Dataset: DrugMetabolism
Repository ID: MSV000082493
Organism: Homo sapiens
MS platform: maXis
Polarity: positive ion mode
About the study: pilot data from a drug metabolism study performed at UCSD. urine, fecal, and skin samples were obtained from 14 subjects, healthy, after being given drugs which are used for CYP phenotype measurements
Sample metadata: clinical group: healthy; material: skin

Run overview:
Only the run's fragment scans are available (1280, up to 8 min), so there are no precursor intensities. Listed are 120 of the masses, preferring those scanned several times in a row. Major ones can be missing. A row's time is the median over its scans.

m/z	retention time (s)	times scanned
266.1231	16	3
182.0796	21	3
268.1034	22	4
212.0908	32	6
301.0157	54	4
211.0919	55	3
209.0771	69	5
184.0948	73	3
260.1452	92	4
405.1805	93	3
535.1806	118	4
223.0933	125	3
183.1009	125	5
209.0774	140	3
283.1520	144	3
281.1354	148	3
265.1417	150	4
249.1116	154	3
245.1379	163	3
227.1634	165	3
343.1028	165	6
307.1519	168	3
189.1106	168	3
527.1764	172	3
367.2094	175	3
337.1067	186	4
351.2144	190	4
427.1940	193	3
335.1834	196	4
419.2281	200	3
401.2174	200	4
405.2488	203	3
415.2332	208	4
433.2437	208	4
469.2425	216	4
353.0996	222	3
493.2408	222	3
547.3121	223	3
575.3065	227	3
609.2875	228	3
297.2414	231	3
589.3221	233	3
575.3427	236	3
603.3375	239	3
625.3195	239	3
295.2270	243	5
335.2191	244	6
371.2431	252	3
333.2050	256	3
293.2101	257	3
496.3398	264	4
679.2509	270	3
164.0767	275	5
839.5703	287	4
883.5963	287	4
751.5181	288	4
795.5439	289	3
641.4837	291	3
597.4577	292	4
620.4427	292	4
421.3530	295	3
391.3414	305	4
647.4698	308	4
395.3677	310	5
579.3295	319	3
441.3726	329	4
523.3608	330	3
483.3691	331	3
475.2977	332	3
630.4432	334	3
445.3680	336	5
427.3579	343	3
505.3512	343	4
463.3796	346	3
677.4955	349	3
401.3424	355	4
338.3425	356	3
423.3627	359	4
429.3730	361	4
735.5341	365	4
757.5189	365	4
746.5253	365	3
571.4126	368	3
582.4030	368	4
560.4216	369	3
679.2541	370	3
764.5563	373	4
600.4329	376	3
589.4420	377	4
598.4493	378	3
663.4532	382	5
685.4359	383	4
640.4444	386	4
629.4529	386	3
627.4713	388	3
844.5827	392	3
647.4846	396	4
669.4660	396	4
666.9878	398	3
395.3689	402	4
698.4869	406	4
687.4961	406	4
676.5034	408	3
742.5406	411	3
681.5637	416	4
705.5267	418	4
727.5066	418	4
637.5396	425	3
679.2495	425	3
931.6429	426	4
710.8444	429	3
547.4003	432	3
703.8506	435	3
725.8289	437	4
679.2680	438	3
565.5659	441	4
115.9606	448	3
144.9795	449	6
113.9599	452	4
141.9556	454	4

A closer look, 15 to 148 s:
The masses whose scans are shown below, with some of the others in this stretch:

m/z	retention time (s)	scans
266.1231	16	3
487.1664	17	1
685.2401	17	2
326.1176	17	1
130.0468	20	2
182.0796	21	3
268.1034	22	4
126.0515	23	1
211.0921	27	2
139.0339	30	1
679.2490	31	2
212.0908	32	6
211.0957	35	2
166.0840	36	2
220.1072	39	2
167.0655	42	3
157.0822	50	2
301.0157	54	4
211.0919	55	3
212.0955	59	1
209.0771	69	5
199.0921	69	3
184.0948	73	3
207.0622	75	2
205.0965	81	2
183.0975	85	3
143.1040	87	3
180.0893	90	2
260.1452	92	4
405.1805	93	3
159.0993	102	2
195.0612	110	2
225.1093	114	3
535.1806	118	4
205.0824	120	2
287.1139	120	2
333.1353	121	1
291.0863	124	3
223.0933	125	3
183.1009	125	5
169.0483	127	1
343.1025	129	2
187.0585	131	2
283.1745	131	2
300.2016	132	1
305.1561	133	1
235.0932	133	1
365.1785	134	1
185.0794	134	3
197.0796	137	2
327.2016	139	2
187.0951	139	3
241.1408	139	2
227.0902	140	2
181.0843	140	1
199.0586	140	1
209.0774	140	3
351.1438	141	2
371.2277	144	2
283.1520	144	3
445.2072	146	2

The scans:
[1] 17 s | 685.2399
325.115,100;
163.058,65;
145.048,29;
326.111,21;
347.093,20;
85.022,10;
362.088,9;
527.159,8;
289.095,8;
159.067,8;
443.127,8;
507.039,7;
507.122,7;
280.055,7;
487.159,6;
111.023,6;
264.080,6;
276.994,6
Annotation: Ion formula probably C24H45O22+.
Peak assignments:
145.048: C6H9O4+
163.058: C6H11O5+
443.127: C12H27O17+
487.159: C18H31O15+
507.122: C16H27O18+

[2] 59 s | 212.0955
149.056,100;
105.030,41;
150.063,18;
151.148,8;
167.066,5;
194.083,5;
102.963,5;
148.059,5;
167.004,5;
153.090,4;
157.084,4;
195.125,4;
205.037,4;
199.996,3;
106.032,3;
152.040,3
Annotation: Ion formula probably C9H16NaO4+. The selected precursor is its M+1 isotope peak.

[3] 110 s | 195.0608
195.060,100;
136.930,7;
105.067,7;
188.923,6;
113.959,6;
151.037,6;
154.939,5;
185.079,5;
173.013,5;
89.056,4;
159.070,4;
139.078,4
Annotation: Ion formula probably C8H12NaO4+. This scan alone may not settle the call.

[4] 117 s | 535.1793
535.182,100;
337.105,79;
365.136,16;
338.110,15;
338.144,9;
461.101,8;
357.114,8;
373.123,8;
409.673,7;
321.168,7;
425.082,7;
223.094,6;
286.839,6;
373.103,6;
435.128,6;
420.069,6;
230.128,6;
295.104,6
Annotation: Ion formula probably C25H26F3N4O6+. This scan alone may not settle the call.
Peak assignments:
420.069: C20H13F3NO6+
461.101: C21H16F3N4O5+ loss of C4H10O
535.182: precursor

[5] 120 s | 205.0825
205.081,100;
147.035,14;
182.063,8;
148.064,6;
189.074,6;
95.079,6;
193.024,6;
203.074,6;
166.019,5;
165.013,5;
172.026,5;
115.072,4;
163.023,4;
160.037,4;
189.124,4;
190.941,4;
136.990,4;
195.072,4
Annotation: Ion formula probably C10H14NaO3+. This scan alone may not settle the call.

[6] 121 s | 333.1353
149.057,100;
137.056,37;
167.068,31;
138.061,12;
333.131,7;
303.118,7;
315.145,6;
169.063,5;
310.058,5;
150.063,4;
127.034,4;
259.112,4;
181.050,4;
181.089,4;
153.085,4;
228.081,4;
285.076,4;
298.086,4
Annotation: Ion formula probably C18H21O6+. Another ion of the same compound would help confirm this. Some main peaks are unassigned, so the spectrum may be mixed.

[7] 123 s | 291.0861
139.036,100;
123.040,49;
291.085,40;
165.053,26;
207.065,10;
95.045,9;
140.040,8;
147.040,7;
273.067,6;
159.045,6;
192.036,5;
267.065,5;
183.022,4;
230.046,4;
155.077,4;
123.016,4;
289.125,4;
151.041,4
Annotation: Composition C15H15O6+; not identified further. This scan alone may not settle the call. Some main peaks are unassigned, so the spectrum may be mixed.

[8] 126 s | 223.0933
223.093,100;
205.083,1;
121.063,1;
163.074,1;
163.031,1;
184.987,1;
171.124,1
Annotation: Ion formula probably C10H16NaO4+.
Peak assignments:
205.083: C10H14NaO3+ loss of H2O
223.093: precursor

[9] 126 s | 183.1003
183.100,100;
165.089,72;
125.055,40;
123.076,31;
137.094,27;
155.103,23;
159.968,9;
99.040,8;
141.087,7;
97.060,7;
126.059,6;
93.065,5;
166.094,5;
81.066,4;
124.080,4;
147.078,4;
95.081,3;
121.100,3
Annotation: Ion formula probably C10H15O3+.

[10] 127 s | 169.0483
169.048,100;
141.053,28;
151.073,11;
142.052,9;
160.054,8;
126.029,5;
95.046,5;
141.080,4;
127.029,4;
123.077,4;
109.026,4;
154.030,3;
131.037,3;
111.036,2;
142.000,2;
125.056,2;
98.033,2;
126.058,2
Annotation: Ion formula probably C8H9O4+. This scan alone may not settle the call.

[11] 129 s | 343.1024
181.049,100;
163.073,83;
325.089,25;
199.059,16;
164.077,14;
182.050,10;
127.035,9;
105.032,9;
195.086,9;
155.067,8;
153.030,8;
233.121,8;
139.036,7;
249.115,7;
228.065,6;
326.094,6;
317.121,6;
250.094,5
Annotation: Ion formula probably C15H19O9+. This spectrum alone may not be enough to confirm it.
Peak assignments:
105.032: C7H5O+
163.073: C10H11O2+
181.049: C9H9O4+
195.086: C7H15O6+
199.059: C9H11O5+
325.089: C15H17O8+ loss of H2O
Ranked candidates for C15H20O10 [M+H-H2O]+:
COc1cc(C(=O)OCC2OC(O)C(O)C(O)C2O)cc(OC)c1O, p=25%
Benzoic acid + 1O, 2MeO, O-Hex, COc1cc(C(=O)OC2OC(CO)C(O)C(O)C2O)cc(OC)c1O, p=4%
not listed, p=71%

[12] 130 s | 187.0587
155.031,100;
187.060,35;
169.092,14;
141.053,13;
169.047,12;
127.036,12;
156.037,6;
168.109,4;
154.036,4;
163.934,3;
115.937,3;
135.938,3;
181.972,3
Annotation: Ion C8H11O5+, likely [M+H]+ of C8H10O5; structure open. This scan alone may not settle the call.
Peak assignments:
141.053: C7H9O3+ loss of CH2O2
155.031: C7H7O4+ loss of CH4O
169.047: C8H9O4+ loss of H2O
187.060: precursor
Ranked candidates for C8H10O5 [M+H]+:
5,6-dimethoxybenzene-1,2,4-triol, COc1c(O)cc(O)c(O)c1OC, p=7%
3,6-dimethoxybenzene-1,2,4-triol, COc1cc(O)c(OC)c(O)c1O (in silico), p=7%
2,4-dimethoxybenzene-1,3,5-triol, COc1c(O)cc(O)c(OC)c1O, p=4%
4R-Talactone B, COC(=O)CC1=C(O)C(=O)OC1C, p=4%
not listed, p=78%

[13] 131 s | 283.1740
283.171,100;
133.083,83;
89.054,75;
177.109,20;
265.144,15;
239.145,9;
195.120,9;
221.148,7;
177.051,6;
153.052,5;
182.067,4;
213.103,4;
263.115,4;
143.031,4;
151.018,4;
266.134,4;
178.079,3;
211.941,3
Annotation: Composition C12H27O7+; not identified further. This scan alone may not settle the call.

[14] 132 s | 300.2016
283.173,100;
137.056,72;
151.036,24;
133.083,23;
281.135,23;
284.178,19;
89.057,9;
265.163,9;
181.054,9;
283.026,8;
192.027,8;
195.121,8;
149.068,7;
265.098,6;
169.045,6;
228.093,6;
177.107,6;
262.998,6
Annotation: Ion formula probably C12H30NO7+. Another ion of the same compound would help confirm this.

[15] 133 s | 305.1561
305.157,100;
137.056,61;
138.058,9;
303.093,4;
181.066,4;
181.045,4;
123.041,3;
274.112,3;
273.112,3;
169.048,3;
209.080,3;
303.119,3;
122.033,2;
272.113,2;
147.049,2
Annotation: [M+Na]+ of C12H26O7; best candidate, uncertain: Hexaethylene glycol, OCCOCCOCCOCCOCCOCCO. Another ion of the same compound would help confirm this.

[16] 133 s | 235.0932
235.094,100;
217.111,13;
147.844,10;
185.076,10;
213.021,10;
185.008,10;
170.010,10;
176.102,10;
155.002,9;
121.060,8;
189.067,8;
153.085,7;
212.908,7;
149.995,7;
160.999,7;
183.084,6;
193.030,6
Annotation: Ion formula probably C11H16NaO4+. Another ion of the same compound would help confirm this.

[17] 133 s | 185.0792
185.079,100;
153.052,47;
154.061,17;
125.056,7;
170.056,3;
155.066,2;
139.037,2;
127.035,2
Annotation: Likely 3,4,5-Trimethoxyphenol, COc1cc(O)cc(OC)c1OC or a close isomer (C9H12O4, [M+H]+). Class: Phenols. This scan alone may not settle the call.
Peak assignments:
139.037: C7H7O3+ loss of C2H6O
153.052: C8H9O3+ loss of CH4O
185.079: precursor
Ranked candidates for C9H12O4 [M+H]+:
3,4,5-Trimethoxyphenol, COc1cc(O)cc(OC)c1OC, p=31%
2,4,5-trimethoxyphenol, COc1cc(OC)c(OC)cc1O, p=14%
2,3,5-trimethoxyphenol, COc1cc(O)c(OC)c(OC)c1, p=4%
2,4,6-Trimethoxyphenol, COc1cc(OC)c(O)c(OC)c1, p=4%
not listed, p=47%

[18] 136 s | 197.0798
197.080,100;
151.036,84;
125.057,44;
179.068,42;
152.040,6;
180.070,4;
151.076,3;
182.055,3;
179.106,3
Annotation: Composition C10H13O4+; not identified further. This scan alone may not settle the call.

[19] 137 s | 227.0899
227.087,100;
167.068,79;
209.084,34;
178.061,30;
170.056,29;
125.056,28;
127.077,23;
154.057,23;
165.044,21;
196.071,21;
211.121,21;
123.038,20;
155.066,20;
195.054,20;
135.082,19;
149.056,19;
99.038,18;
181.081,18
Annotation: Composition C11H15O5+; not identified further. This scan alone may not settle the call.

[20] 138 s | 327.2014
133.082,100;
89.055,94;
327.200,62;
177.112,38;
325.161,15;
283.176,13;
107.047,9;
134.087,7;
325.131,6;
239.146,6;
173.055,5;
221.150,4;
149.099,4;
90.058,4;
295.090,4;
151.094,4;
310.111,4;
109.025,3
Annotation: Composition C14H31O8+; not identified further. This scan alone may not settle the call. Some main peaks are unassigned, so the spectrum may be mixed.

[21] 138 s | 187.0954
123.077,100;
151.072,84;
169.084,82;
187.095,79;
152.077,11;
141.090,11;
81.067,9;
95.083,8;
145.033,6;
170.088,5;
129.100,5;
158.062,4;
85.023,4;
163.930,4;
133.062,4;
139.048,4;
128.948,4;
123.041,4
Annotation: Ion C9H15O4+, likely [M+H]+ of C9H14O4; structure open.

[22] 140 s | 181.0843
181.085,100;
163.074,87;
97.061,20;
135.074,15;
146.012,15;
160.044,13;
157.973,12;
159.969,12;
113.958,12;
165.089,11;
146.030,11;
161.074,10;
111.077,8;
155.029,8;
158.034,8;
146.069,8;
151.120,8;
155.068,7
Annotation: Ion formula probably C10H13O3+. This scan alone may not settle the call.

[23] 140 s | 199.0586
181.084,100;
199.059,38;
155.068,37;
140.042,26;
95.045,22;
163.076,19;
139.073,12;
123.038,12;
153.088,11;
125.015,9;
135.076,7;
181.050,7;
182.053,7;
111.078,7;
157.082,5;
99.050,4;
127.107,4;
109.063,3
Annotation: Ion C9H11O5+, likely [M+H]+ of C9H10O5; structure open. Some main peaks are unassigned, so the spectrum may be mixed.

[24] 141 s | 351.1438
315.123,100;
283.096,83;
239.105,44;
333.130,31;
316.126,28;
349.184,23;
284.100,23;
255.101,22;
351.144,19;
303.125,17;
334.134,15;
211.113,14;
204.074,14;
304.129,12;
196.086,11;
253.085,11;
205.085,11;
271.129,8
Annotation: Ion C18H23O7+, likely [M+H]+ of C18H22O7; structure open. This scan alone may not settle the call.
Peak assignments:
205.085: C12H13O3+
211.113: C15H15O+
239.105: C16H15O2+
253.085: C16H13O3+
255.101: C16H15O3+
271.129: C17H19O3+ loss of CH4O4
283.096: C17H15O4+
315.123: C18H19O5+ loss of 2 H2O
333.130: C18H21O6+ loss of H2O
351.144: precursor

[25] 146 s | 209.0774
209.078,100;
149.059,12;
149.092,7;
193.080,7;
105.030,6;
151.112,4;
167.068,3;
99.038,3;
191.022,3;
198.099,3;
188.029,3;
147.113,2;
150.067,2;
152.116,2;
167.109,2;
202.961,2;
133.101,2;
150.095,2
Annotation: Elutes with scan 21, and together they fit one molecule, C9H14O4, as [M+H]+ there and [M+Na]+ here. That would make the ion C9H14NaO4+.

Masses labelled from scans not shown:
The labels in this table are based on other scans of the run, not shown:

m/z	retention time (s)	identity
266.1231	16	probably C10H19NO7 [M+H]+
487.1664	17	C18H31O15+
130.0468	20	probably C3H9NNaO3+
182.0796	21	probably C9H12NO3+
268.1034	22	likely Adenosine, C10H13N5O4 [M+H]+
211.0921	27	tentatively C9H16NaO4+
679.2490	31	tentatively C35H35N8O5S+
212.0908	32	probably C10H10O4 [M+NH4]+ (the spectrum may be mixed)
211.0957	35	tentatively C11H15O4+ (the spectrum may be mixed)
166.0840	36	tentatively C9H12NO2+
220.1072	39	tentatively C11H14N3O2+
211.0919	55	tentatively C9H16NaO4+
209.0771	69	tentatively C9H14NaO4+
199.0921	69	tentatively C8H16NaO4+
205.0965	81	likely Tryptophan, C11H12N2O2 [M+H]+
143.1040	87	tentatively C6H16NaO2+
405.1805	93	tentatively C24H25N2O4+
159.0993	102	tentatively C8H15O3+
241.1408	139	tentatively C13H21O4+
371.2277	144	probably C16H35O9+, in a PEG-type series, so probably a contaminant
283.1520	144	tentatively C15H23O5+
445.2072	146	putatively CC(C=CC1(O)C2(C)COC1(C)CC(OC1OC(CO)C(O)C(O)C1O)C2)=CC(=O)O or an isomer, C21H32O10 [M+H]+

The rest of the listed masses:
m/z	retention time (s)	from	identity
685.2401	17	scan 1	tentatively C24H45O22+
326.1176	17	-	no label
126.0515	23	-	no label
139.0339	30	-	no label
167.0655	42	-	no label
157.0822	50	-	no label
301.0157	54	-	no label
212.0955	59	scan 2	perhaps an isotope peak of C9H16NaO4+
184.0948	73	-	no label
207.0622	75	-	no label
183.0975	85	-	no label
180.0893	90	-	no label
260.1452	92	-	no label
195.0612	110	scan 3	tentatively C8H12NaO4+
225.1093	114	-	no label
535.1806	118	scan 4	tentatively C25H26F3N4O6+
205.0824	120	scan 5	tentatively C10H14NaO3+
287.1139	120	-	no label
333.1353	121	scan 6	tentatively C18H21O6+ (the spectrum may be mixed)
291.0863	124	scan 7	probably C15H15O6+ (the spectrum may be mixed)
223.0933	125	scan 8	tentatively C10H16NaO4+
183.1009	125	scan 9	tentatively C10H15O3+
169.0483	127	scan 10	tentatively C8H9O4+
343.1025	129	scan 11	tentatively C15H19O9+
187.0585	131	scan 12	probably C8H10O5 [M+H]+
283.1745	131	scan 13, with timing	probably [M+H]+ of the molecule that gives 305.1561 (tentatively Hexaethylene glycol), usually a lab contaminant
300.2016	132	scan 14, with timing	probably [M+NH4]+ of the molecule that gives 305.1561 (tentatively Hexaethylene glycol), usually a lab contaminant
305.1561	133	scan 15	tentatively Hexaethylene glycol, C12H26O7 [M+Na]+, usually a lab contaminant
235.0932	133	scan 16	tentatively C11H16NaO4+
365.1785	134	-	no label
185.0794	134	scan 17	likely 3,4,5-Trimethoxyphenol or an isomer, C9H12O4 [M+H]+
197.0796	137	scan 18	probably C10H13O4+
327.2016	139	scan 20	probably C14H31O8+ (the spectrum may be mixed), in a PEG-type series, so probably a contaminant
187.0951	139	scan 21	probably C9H14O4 [M+H]+
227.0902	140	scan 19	probably C11H15O5+
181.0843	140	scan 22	tentatively C10H13O3+
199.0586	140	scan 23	probably C9H10O5 [M+H]+ (the spectrum may be mixed)
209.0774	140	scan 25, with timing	probably [M+Na]+ of the molecule that gives 187.0951 (C9H14O4)
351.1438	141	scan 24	probably C18H22O7 [M+H]+

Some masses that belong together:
- At 133 s, 3 masses probably come from one molecule, tentatively Hexaethylene glycol (C12H26O7), usually a lab contaminant: 305.1561 [M+Na]+, 283.1745 [M+H]+ and 300.2016 [M+NH4]+.
- At 139 s, 2 masses probably come from one molecule, C9H14O4: 187.0951 [M+H]+ and 209.0774 [M+Na]+.